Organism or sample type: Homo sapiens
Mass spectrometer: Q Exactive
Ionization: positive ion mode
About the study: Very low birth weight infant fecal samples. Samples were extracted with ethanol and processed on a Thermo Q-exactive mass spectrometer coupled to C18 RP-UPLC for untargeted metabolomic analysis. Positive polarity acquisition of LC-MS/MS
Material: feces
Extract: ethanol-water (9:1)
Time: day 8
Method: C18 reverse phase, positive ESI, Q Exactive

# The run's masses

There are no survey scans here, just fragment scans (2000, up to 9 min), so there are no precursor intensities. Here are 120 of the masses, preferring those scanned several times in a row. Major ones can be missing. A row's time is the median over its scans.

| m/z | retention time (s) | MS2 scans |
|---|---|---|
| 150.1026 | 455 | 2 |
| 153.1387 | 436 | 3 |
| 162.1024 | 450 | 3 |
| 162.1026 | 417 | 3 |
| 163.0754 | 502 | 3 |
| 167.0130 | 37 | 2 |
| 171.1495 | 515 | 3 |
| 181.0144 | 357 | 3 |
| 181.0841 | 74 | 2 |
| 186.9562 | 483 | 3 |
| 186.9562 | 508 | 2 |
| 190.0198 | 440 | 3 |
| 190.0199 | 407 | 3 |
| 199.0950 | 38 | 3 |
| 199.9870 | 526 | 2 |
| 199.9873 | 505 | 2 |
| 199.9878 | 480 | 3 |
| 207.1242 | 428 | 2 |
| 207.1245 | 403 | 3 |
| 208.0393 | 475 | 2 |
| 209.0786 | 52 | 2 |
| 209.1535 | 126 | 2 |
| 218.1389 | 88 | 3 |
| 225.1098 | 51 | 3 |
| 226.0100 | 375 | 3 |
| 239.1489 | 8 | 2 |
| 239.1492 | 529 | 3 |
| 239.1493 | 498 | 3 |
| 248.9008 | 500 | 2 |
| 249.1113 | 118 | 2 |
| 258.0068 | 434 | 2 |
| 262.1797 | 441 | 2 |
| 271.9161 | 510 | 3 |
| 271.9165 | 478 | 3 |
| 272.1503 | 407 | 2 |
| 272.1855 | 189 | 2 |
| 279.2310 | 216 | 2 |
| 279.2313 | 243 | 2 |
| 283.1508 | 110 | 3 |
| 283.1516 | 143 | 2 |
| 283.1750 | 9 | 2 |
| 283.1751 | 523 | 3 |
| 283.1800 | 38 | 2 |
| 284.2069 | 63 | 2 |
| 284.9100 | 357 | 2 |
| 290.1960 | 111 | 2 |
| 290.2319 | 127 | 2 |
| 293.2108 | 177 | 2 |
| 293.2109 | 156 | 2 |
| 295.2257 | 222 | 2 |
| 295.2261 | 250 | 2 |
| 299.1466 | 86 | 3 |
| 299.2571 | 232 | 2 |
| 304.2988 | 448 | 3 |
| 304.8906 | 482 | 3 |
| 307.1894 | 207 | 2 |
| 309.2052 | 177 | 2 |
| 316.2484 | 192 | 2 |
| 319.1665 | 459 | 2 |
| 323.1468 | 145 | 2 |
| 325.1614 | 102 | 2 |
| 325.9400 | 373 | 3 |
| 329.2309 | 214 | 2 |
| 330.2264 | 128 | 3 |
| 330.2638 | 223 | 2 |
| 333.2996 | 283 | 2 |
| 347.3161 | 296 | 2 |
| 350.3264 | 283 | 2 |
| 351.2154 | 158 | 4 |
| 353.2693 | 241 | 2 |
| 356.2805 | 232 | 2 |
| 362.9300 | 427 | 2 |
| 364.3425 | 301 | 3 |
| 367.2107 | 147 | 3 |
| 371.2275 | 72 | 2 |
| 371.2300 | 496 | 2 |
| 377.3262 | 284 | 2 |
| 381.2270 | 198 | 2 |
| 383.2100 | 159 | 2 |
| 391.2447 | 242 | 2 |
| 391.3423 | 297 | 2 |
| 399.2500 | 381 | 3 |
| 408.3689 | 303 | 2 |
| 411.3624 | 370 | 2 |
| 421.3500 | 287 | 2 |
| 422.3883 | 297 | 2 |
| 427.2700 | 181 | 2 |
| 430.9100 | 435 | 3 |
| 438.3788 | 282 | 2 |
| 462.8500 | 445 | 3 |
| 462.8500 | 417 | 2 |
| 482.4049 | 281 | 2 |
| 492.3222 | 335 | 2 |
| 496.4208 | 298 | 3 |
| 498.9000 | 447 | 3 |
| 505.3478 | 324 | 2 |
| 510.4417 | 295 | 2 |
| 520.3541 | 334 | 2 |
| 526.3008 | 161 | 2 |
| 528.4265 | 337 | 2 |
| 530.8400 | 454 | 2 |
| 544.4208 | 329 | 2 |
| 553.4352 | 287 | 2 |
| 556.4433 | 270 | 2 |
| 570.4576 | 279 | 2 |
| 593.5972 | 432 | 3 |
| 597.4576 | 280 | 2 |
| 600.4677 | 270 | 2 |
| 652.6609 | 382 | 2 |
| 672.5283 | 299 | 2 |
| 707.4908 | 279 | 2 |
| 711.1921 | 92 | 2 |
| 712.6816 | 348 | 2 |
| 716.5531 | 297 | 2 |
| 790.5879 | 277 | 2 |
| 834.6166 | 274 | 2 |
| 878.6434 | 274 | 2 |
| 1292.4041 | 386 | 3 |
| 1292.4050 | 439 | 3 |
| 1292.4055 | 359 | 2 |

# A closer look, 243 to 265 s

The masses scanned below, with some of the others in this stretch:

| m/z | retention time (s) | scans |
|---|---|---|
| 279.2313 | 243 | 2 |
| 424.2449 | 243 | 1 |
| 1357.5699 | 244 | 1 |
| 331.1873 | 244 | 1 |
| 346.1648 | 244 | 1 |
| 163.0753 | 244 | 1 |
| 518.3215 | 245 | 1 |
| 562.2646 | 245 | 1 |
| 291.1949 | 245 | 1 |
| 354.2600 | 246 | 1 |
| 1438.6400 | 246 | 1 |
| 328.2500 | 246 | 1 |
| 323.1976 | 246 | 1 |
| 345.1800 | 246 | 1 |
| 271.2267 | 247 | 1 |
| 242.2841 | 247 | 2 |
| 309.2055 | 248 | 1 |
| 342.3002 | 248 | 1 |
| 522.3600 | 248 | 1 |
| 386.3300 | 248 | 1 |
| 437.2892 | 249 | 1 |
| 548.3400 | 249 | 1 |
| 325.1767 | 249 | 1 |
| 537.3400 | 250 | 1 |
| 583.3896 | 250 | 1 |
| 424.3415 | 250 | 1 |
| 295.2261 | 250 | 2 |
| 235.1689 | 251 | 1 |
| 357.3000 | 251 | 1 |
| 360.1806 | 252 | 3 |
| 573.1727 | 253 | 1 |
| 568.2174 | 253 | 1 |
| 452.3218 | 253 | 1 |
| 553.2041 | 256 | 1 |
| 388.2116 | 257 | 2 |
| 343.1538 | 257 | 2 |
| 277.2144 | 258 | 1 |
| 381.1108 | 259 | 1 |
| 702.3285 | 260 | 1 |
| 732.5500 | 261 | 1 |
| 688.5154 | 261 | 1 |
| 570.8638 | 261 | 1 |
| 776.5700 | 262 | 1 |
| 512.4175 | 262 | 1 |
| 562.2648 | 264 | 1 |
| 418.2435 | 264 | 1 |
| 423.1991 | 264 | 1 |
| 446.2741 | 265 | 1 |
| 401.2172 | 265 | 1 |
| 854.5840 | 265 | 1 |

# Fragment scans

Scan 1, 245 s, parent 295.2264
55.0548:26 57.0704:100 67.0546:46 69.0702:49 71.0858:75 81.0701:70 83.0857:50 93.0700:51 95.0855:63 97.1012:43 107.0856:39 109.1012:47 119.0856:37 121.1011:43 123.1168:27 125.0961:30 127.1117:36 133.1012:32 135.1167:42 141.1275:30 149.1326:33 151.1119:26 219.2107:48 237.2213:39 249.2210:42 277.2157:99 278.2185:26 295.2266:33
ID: Composition C18H31O3+; not identified further. Confidence 0.99.
Peak assignments:
  55.0548 = C4H7+
  57.0704 = C4H9+
  67.0546 = C5H7+
  69.0702 = C5H9+
  71.0858 = C5H11+
  81.0701 = C6H9+
  83.0857 = C6H11+
  93.0700 = C7H9+
  95.0855 = C7H11+
  97.1012 = C7H13+
  107.0856 = C8H11+
  109.1012 = C8H13+
  119.0856 = C9H11+
  121.1011 = C9H13+
  123.1168 = C9H15+
  125.0961 = C8H13O+
  127.1117 = C8H15O+
  133.1012 = C10H13+
  135.1167 = C10H15+
  141.1275 = C9H17O+
  149.1326 = C11H17+
  151.1119 = C10H15O+
  219.2107 = C16H27+
  237.2213 = C16H29O+
  249.2210 = C17H29O+
  277.2157 = C18H29O2+
  295.2266 = C18H31O3+ (precursor)

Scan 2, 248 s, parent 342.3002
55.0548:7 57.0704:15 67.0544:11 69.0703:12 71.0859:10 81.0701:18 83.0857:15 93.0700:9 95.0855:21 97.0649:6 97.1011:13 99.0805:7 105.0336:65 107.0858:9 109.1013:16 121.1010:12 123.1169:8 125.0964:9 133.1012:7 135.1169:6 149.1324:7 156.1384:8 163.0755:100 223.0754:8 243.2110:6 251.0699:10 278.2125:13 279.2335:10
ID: Composition C20H40NO3+; not identified further. Confidence 1.00.
Peak assignments:
  55.0548 = C4H7+
  57.0704 = C4H9+
  67.0544 = C5H7+
  69.0703 = C5H9+
  71.0859 = C5H11+
  81.0701 = C6H9+
  83.0857 = C6H11+
  93.0700 = C7H9+
  95.0855 = C7H11+
  97.0649 = C6H9O+
  97.1011 = C7H13+
  99.0805 = C6H11O+
  105.0336 = C7H5O+
  107.0858 = C8H11+
  109.1013 = C8H13+
  121.1010 = C9H13+
  123.1169 = C9H15+
  125.0964 = C8H13O+
  133.1012 = C10H13+
  135.1169 = C10H15+
  149.1324 = C11H17+
  156.1384 = C9H18NO+
  243.2110 = C18H27+
  279.2335 = C18H31O2+

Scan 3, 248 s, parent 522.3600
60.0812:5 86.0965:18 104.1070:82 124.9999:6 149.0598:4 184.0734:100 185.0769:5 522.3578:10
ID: Small ions: 104.1070 C5H14NO+, 86.0965 C5H12N+, 60.0812 C3H10N+. Commonly read as 104.1070 (choline), though other structures fit. Candidate ion formulas, none certain: C33H48NO4+ 0.13. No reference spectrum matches.

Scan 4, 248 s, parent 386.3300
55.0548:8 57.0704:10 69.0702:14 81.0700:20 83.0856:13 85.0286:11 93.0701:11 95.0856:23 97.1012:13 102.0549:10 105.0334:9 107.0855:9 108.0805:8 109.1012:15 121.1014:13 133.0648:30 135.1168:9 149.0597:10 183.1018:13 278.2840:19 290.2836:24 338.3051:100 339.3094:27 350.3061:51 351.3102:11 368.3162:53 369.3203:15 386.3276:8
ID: Best ion formula, uncertain: C22H44NO4+. Confidence 0.76.
Peak assignments:
  55.0548 = C4H7+
  57.0704 = C4H9+
  69.0702 = C5H9+
  81.0700 = C6H9+
  83.0856 = C6H11+
  85.0286 = C4H5O2+
  93.0701 = C7H9+
  95.0856 = C7H11+
  97.1012 = C7H13+
  102.0549 = C4H8NO2+
  105.0334 = C7H5O+
  107.0855 = C8H11+
  108.0805 = C7H10N+
  109.1012 = C8H13+
  121.1014 = C9H13+
  133.0648 = C9H9O+
  135.1168 = C10H15+
  149.0597 = C9H9O2+
  183.1018 = C10H15O3+
  278.2840 = C19H36N+
  290.2836 = C20H36N+
  338.3051 = C21H40NO2+
  350.3061 = C22H40NO2+
  368.3162 = C22H42NO3+
  386.3276 = C22H44NO4+ (precursor)

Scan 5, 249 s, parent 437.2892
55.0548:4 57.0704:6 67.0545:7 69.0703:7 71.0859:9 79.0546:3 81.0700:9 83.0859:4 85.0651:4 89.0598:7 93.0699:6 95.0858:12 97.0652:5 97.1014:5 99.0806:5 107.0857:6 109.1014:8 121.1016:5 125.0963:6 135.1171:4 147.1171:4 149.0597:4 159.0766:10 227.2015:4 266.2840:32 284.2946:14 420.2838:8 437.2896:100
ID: Best ion formula, uncertain: C25H41O6+. This scan alone may not settle the call. Confidence 0.81.
Peak assignments:
  55.0548 = C4H7+
  57.0704 = C4H9+
  67.0545 = C5H7+
  69.0703 = C5H9+
  71.0859 = C5H11+
  79.0546 = C6H7+
  81.0700 = C6H9+
  83.0859 = C6H11+
  85.0651 = C5H9O+
  93.0699 = C7H9+
  95.0858 = C7H11+
  97.0652 = C6H9O+
  97.1014 = C7H13+
  99.0806 = C6H11O+
  107.0857 = C8H11+
  109.1014 = C8H13+
  121.1016 = C9H13+
  125.0963 = C8H13O+
  135.1171 = C10H15+
  147.1171 = C11H15+
  149.0597 = C9H9O2+
  227.2015 = C14H27O2+
  437.2896 = C25H41O6+ (precursor)

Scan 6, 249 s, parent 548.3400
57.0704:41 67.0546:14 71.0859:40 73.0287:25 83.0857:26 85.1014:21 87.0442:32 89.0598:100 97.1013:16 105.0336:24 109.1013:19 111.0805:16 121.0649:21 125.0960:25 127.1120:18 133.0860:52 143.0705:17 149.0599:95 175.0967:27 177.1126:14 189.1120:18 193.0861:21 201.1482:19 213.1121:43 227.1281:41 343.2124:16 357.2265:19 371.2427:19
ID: Best ion formula, uncertain: C27H50NO10+.
Peak assignments:
  57.0704 = C4H9+
  67.0546 = C5H7+
  71.0859 = C5H11+
  73.0287 = C3H5O2+
  83.0857 = C6H11+
  85.1014 = C6H13+
  87.0442 = C4H7O2+
  89.0598 = C4H9O2+
  97.1013 = C7H13+
  105.0336 = C7H5O+
  109.1013 = C8H13+
  111.0805 = C7H11O+
  121.0649 = C8H9O+
  125.0960 = C8H13O+
  127.1120 = C8H15O+
  133.0860 = C6H13O3+
  143.0705 = C7H11O3+
  149.0599 = C9H9O2+
  175.0967 = C8H15O4+
  177.1126 = C8H17O4+
  189.1120 = C9H17O4+
  193.0861 = C11H13O3+
  201.1482 = C11H21O3+
  213.1121 = C11H17O4+
  227.1281 = C12H19O4+
  343.2124 = C18H31O6+
  357.2265 = C19H33O6+
  371.2427 = C20H35O6+

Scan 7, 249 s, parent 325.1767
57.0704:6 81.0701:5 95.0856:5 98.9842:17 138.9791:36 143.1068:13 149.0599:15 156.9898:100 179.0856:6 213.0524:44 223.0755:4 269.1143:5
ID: Ion C14H30O6P+, likely [M+H]+ of C14H29O6P; structure open. Confidence 0.88. Likely class: Organic phosphonic acids and derivatives.
Peak assignments:
  57.0704 = C4H9+
  81.0701 = C6H9+
  95.0856 = C7H11+
  98.9842 = H4O4P+
  138.9791 = C2H4O5P+
  143.1068 = C8H15O2+
  149.0599 = C9H9O2+
  156.9898 = C2H6O6P+
  213.0524 = C6H14O6P+
  269.1143 = C10H22O6P+

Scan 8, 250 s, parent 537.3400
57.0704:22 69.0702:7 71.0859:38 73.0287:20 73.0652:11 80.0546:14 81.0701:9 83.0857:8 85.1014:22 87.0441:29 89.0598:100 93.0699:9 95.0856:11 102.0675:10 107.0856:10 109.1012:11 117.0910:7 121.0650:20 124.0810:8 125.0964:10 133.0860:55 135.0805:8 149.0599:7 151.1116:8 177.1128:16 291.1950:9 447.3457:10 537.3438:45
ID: Best ion formula, uncertain: C30H49O8+. This scan alone may not settle the call. Confidence 0.88.
Peak assignments:
  57.0704 = C4H9+
  69.0702 = C5H9+
  71.0859 = C5H11+
  73.0287 = C3H5O2+
  73.0652 = C4H9O+
  81.0701 = C6H9+
  83.0857 = C6H11+
  85.1014 = C6H13+
  87.0441 = C4H7O2+
  93.0699 = C7H9+
  95.0856 = C7H11+
  107.0856 = C8H11+
  109.1012 = C8H13+
  117.0910 = C6H13O2+
  121.0650 = C8H9O+
  125.0964 = C8H13O+
  135.0805 = C9H11O+
  149.0599 = C9H9O2+
  151.1116 = C10H15O+
  291.1950 = C18H27O3+
  447.3457 = C28H47O4+
  537.3438 = C30H49O8+ (precursor)

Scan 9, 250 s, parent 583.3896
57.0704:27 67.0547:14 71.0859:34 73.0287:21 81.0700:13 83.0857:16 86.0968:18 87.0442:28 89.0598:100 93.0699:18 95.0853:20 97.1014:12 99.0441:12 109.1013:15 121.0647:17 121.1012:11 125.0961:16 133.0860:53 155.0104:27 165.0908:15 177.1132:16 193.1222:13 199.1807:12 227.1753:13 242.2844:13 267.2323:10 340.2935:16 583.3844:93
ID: Small ions: 121.1012 C9H13+, 109.1013 C8H13+, 97.1014 C7H13+, 95.0853 C7H11+, 93.0699 C7H9+, 89.0598 C4H9O2+, 87.0442 C4H7O2+, 86.0968 C5H12N+, 83.0857 C6H11+, 81.0700 C6H9+, 73.0287 C3H5O2+, 71.0859 C5H11+, 67.0547 C5H7+, 57.0704 C4H9+. Commonly read as 89.0598 (polyethylene glycol unit), 86.0968 (leucine or isoleucine immonium), though other structures fit. No confident formula. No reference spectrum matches.

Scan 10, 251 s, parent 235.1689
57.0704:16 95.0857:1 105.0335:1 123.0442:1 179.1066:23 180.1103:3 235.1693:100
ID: [M+H]+ of C15H22O2, probably 3,5-Ditert-butyl-4-hydroxybenzaldehyde, CC(C)(C)c1cc(C=O)cc(C(C)(C)C)c1O. Confidence 0.87.
Candidates for C15H22O2 [M+H]+, with the chance of each:
  87% 3,5-Ditert-butyl-4-hydroxybenzaldehyde, CC(C)(C)c1cc(C=O)cc(C(C)(C)C)c1O
  6% 3,5-Di-tert-butylsalicylaldehyde, CC(C)(C)c1cc(C=O)c(O)c(C(C)(C)C)c1
  7% none of these
Peak assignments:
  57.0704 = C4H9+
  95.0857 = C7H11+
  105.0335 = C7H5O+ benzoyl
  123.0442 = C7H7O2+
  179.1066 = C11H15O2+
  235.1693 = C15H23O2+ (precursor)

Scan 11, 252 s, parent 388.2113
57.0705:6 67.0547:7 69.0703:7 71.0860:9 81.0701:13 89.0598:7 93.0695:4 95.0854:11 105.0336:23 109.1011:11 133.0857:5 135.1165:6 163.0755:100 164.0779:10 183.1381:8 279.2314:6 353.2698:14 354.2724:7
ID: Best ion formula, uncertain: C22H30NO5+. Confidence 0.73.
Peak assignments:
  57.0705 = C4H9+
  67.0547 = C5H7+
  69.0703 = C5H9+
  71.0860 = C5H11+
  81.0701 = C6H9+
  93.0695 = C7H9+
  95.0854 = C7H11+
  105.0336 = C7H5O+
  109.1011 = C8H13+
  135.1165 = C10H15+
  163.0755 = C10H11O2+
  183.1381 = C11H19O2+

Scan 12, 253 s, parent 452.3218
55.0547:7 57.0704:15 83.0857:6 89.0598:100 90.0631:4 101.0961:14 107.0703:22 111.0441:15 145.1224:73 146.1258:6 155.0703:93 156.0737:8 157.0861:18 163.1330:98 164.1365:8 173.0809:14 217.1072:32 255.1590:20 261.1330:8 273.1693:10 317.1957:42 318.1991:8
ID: [M+NH4]+ of C22H42O8, probably Bis[2-(2-butoxyethoxy)ethyl] hexandioate, CCCCOCCOCCOC(=O)CCCCC(=O)OCCOCCOCCCC. Confidence 0.71.
Candidates for C22H42O8 [M+NH4]+, with the chance of each:
  71% Bis[2-(2-butoxyethoxy)ethyl] hexandioate, CCCCOCCOCCOC(=O)CCCCC(=O)OCCOCCOCCCC
  3% bis[2-(2-butoxyethoxy)ethyl] 2-propylpropanedioate, CCCCOCCOCCOC(=O)C(CCC)C(=O)OCCOCCOCCCC
  26% none of these
Peak assignments:
  55.0547 = C4H7+
  57.0704 = C4H9+
  83.0857 = C6H11+
  89.0598 = C4H9O2+
  101.0961 = C6H13O+
  107.0703 = C4H11O3+
  111.0441 = C6H7O2+
  145.1224 = C8H17O2+
  155.0703 = C8H11O3+
  157.0861 = C8H13O3+
  163.1330 = C8H19O3+
  173.0809 = C8H13O4+
  217.1072 = C10H17O5+

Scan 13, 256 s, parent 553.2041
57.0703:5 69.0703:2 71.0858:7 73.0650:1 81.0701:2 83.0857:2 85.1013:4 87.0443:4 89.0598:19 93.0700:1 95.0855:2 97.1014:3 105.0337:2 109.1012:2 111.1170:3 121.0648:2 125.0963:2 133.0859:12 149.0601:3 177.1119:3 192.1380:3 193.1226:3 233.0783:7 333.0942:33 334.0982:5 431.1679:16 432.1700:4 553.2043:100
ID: Best ion formula, uncertain: C28H34NaO10+. This scan alone may not settle the call. Confidence 0.68.
Peak assignments:
  57.0703 = C4H9+
  69.0703 = C5H9+
  71.0858 = C5H11+
  73.0650 = C4H9O+
  81.0701 = C6H9+
  83.0857 = C6H11+
  85.1013 = C6H13+
  87.0443 = C4H7O2+
  89.0598 = C4H9O2+
  93.0700 = C7H9+
  95.0855 = C7H11+
  97.1014 = C7H13+
  105.0337 = C7H5O+
  109.1012 = C8H13+
  111.1170 = C8H15+
  121.0648 = C8H9O+
  125.0963 = C8H13O+
  133.0859 = C6H13O3+
  149.0601 = C9H9O2+
  177.1119 = C8H17O4+
  193.1226 = C12H17O2+
  233.0783 = C11H14NaO4+
  333.0942 = C15H18NaO7+
  553.2043 = C28H34NaO10+ (precursor)

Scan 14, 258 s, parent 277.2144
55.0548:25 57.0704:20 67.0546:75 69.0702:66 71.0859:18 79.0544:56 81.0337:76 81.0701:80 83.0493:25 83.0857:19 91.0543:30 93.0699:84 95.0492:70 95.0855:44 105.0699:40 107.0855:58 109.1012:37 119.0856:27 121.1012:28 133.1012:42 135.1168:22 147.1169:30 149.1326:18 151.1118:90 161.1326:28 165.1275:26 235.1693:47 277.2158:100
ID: Composition C18H29O2+; not identified further. Confidence 1.00.
Peak assignments:
  55.0548 = C4H7+
  57.0704 = C4H9+
  67.0546 = C5H7+
  69.0702 = C5H9+
  71.0859 = C5H11+
  79.0544 = C6H7+
  81.0337 = C5H5O+
  81.0701 = C6H9+
  83.0493 = C5H7O+
  83.0857 = C6H11+
  91.0543 = C7H7+
  93.0699 = C7H9+
  95.0492 = C6H7O+
  95.0855 = C7H11+
  105.0699 = C8H9+
  107.0855 = C8H11+
  109.1012 = C8H13+
  119.0856 = C9H11+
  121.1012 = C9H13+
  133.1012 = C10H13+
  135.1168 = C10H15+
  147.1169 = C11H15+
  149.1326 = C11H17+
  151.1118 = C10H15O+
  161.1326 = C12H17+
  165.1275 = C11H17O+
  235.1693 = C15H23O2+
  277.2158 = C18H29O2+ (precursor)

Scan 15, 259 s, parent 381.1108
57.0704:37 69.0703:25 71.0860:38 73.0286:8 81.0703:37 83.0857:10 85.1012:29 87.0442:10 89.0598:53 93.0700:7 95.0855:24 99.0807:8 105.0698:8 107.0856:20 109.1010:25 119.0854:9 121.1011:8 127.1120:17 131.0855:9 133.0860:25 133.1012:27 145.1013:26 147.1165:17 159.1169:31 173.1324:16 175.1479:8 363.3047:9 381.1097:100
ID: Small ions: 173.1324 C13H17+, 159.1169 C12H15+, 147.1165 C11H15+, 145.1013 C11H13+, 133.1012 C10H13+, 131.0855 C10H11+, 121.1011 C9H13+, 119.0854 C9H11+, 109.1010 C8H13+, 107.0856 C8H11+, 105.0698 C8H9+, 95.0855 C7H11+, 93.0700 C7H9+, 89.0598 C4H9O2+, 87.0442 C4H7O2+, 85.1012 C6H13+, 83.0857 C6H11+, 81.0703 C6H9+, 73.0286 C3H5O2+, 71.0860 C5H11+, 69.0703 C5H9+, 57.0704 C4H9+. Commonly read as 89.0598 (polyethylene glycol unit), though other structures fit. Candidate ion formulas, none certain: C17H21N2O6S+ 0.30. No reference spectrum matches.

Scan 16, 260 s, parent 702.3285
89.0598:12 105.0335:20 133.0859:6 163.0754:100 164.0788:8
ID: Tentatively Di(propylene glycol) dibenzoate, CC(COCC(C)OC(=O)c1ccccc1)OC(=O)c1ccccc1 (C20H22O5, [2M+NH4]+). Confidence 0.56. Likely class: Benzene and substituted derivatives. Another ion of the same compound would help confirm this.
Peak assignments:
  105.0335 = C7H5O+
  163.0754 = C10H11O2+

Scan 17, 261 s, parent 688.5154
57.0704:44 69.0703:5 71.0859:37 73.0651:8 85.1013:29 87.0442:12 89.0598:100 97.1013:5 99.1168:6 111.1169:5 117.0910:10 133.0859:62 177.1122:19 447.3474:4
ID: [M+NH4]+ of C34H70O12; a weak lead is CCCCCCCCCCCCOCCOCCOCCOCCOCCOCCOCCOCCOCCOCCOCCO or something close to it. Confidence 0.57. Likely class: Organooxygen compounds.
Peak assignments:
  57.0704 = C4H9+
  69.0703 = C5H9+
  71.0859 = C5H11+
  73.0651 = C4H9O+
  85.1013 = C6H13+
  87.0442 = C4H7O2+
  89.0598 = C4H9O2+
  97.1013 = C7H13+
  99.1168 = C7H15+
  111.1169 = C8H15+
  117.0910 = C6H13O2+
  133.0859 = C6H13O3+
  177.1122 = C8H17O4+

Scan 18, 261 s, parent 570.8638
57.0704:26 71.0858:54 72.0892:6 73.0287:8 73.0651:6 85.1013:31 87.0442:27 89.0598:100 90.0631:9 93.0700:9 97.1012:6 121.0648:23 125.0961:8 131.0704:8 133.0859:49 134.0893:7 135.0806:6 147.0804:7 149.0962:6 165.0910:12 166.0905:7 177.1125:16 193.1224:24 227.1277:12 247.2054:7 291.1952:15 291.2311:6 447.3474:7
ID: Small ions: 97.1012 C7H13+, 93.0700 C7H9+, 89.0598 C4H9O2+, 87.0442 C4H7O2+, 85.1013 C6H13+, 73.0287 C3H5O2+, 71.0858 C5H11+, 57.0704 C4H9+. Commonly read as 89.0598 (polyethylene glycol unit), though other structures fit. No confident formula. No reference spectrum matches.

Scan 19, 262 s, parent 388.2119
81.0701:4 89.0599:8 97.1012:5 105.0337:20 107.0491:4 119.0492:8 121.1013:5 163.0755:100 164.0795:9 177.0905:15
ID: Ion C22H30NO5+, likely [M+NH4]+ of C22H26O5; structure open. Confidence 0.96.
Peak assignments:
  81.0701 = C6H9+
  97.1012 = C7H13+
  105.0337 = C7H5O+
  107.0491 = C7H7O+
  119.0492 = C8H7O+
  121.1013 = C9H13+
  163.0755 = C10H11O2+
  177.0905 = C11H13O2+

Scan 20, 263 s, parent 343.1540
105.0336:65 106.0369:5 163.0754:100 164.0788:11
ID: Tentatively Di(propylene glycol) dibenzoate, CC(COCC(C)OC(=O)c1ccccc1)OC(=O)c1ccccc1 (C20H22O5, [M+H]+). Confidence 0.61.
Candidates for C20H22O5 [M+H]+, with the chance of each:
  61% Di(propylene glycol) dibenzoate, CC(COCC(C)OC(=O)c1ccccc1)OC(=O)c1ccccc1
  11% 2-(2-benzoyloxypropoxy)propyl benzoate, CC(COC(=O)c1ccccc1)OCC(C)OC(=O)c1ccccc1
  10% 3-(3-benzoyloxypropoxy)propyl benzoate, O=C(OCCCOCCCOC(=O)c1ccccc1)c1ccccc1
  9% 2-(1-benzoyloxypropan-2-yloxy)propyl benzoate, CC(COC(=O)c1ccccc1)OC(C)COC(=O)c1ccccc1
  9% none of these
Peak assignments:
  105.0336 = C7H5O+
  163.0754 = C10H11O2+

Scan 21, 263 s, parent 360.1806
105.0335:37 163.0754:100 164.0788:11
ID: Tentatively Di(propylene glycol) dibenzoate, CC(COCC(C)OC(=O)c1ccccc1)OC(=O)c1ccccc1 (C20H22O5, [M+NH4]+). Confidence 0.63. Likely class: Benzene and substituted derivatives.
Candidates for C20H22O5 [M+NH4]+, with the chance of each:
  63% Di(propylene glycol) dibenzoate, CC(COCC(C)OC(=O)c1ccccc1)OC(=O)c1ccccc1
  14% 2-(2-benzoyloxypropoxy)propyl benzoate, CC(COC(=O)c1ccccc1)OCC(C)OC(=O)c1ccccc1
  6% 2-(1-benzoyloxypropan-2-yloxy)propyl benzoate, CC(COC(=O)c1ccccc1)OC(C)COC(=O)c1ccccc1
  4% 3-(3-benzoyloxypropoxy)propyl benzoate, O=C(OCCCOCCCOC(=O)c1ccccc1)c1ccccc1
  13% none of these
Peak assignments:
  105.0335 = C7H5O+
  163.0754 = C10H11O2+

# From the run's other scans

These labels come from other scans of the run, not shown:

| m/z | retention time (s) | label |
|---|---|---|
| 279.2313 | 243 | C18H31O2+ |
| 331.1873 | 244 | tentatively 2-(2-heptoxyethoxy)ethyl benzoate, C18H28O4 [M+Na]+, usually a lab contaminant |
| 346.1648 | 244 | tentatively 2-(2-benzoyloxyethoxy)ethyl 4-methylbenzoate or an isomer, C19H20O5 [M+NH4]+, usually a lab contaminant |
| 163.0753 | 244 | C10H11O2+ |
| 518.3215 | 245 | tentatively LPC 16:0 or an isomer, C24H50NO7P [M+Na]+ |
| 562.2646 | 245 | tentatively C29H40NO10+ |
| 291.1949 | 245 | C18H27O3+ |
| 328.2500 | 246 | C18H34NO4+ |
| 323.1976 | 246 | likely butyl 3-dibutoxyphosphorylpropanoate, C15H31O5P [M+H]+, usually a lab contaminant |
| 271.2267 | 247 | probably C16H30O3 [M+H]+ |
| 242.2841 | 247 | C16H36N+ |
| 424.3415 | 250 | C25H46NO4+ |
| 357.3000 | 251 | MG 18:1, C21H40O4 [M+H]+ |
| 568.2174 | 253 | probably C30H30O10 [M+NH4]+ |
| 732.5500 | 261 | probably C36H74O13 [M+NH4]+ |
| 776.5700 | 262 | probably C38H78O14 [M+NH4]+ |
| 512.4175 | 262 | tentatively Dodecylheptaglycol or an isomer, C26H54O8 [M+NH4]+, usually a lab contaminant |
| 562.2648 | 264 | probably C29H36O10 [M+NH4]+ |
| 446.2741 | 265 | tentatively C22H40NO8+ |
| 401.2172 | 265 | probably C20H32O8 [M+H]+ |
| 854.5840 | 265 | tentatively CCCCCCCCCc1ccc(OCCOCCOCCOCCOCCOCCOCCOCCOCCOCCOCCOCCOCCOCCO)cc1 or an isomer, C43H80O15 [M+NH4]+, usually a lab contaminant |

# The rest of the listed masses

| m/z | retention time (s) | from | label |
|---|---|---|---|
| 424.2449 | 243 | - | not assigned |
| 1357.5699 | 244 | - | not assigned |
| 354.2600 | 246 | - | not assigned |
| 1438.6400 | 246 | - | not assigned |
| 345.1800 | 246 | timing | probably [M+Na]+ of the molecule that gives 323.1976 (likely butyl 3-dibutoxyphosphorylpropanoate), usually a lab contaminant |
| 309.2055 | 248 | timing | probably [M+H]+ of the molecule that gives 331.1873 (tentatively 2-(2-heptoxyethoxy)ethyl benzoate), usually a lab contaminant |
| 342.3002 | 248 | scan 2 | C20H40NO3+ |
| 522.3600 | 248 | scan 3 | not assigned |
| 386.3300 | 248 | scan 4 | tentatively C22H44NO4+ |
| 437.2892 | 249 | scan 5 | tentatively C25H41O6+ |
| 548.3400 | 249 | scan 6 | tentatively C27H50NO10+ |
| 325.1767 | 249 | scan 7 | probably C14H29O6P [M+H]+ |
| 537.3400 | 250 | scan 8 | tentatively C30H49O8+ |
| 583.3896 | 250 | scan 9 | not assigned |
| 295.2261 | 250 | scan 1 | C18H31O3+ |
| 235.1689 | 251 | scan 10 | likely 3,5-Ditert-butyl-4-hydroxybenzaldehyde, C15H22O2 [M+H]+, usually a lab contaminant |
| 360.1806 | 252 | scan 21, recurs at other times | tentatively Di(propylene glycol) dibenzoate, C20H22O5 [M+NH4]+, usually a lab contaminant (perhaps background, or a peak's tail) |
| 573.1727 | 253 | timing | probably [M+Na]+ of the molecule that gives 568.2174 (C30H30O10) |
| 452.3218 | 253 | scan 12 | likely Bis[2-(2-butoxyethoxy)ethyl] hexandioate, C22H42O8 [M+NH4]+, usually a lab contaminant |
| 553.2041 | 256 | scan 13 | tentatively C28H34NaO10+ |
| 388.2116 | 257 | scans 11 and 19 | probably C22H26O5 [M+NH4]+ |
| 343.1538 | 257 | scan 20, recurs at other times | tentatively Di(propylene glycol) dibenzoate, C20H22O5 [M+H]+, usually a lab contaminant (perhaps background, or a peak's tail) |
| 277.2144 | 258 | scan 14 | C18H29O2+ |
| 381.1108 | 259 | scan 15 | not assigned |
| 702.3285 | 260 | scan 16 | tentatively Di(propylene glycol) dibenzoate, C20H22O5 [2M+NH4]+, usually a lab contaminant |
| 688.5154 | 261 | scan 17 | tentatively CCCCCCCCCCCCOCCOCCOCCOCCOCCOCCOCCOCCOCCOCCOCCO or an isomer, C34H70O12 [M+NH4]+, usually a lab contaminant |
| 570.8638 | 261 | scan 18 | not assigned |
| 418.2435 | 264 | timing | probably [M+NH4]+ of the molecule that gives 401.2172 (C20H32O8) |
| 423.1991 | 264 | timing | probably [M+Na]+ of the molecule that gives 401.2172 (C20H32O8) |

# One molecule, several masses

- At 244 s, 2 masses probably come from one molecule, tentatively 2-(2-heptoxyethoxy)ethyl benzoate (C18H28O4), usually a lab contaminant: 331.1873 [M+Na]+ and 309.2055 [M+H]+.
- At 246 s, 2 masses probably come from one molecule, likely butyl 3-dibutoxyphosphorylpropanoate (C15H31O5P), usually a lab contaminant: 323.1976 [M+H]+ and 345.1800 [M+Na]+.
- At 253 s, 2 masses probably come from one molecule, C30H30O10: 568.2174 [M+NH4]+ and 573.1727 [M+Na]+.
- At 265 s, 3 masses probably come from one molecule, C20H32O8: 401.2172 [M+H]+, 423.1991 [M+Na]+ and 418.2435 [M+NH4]+.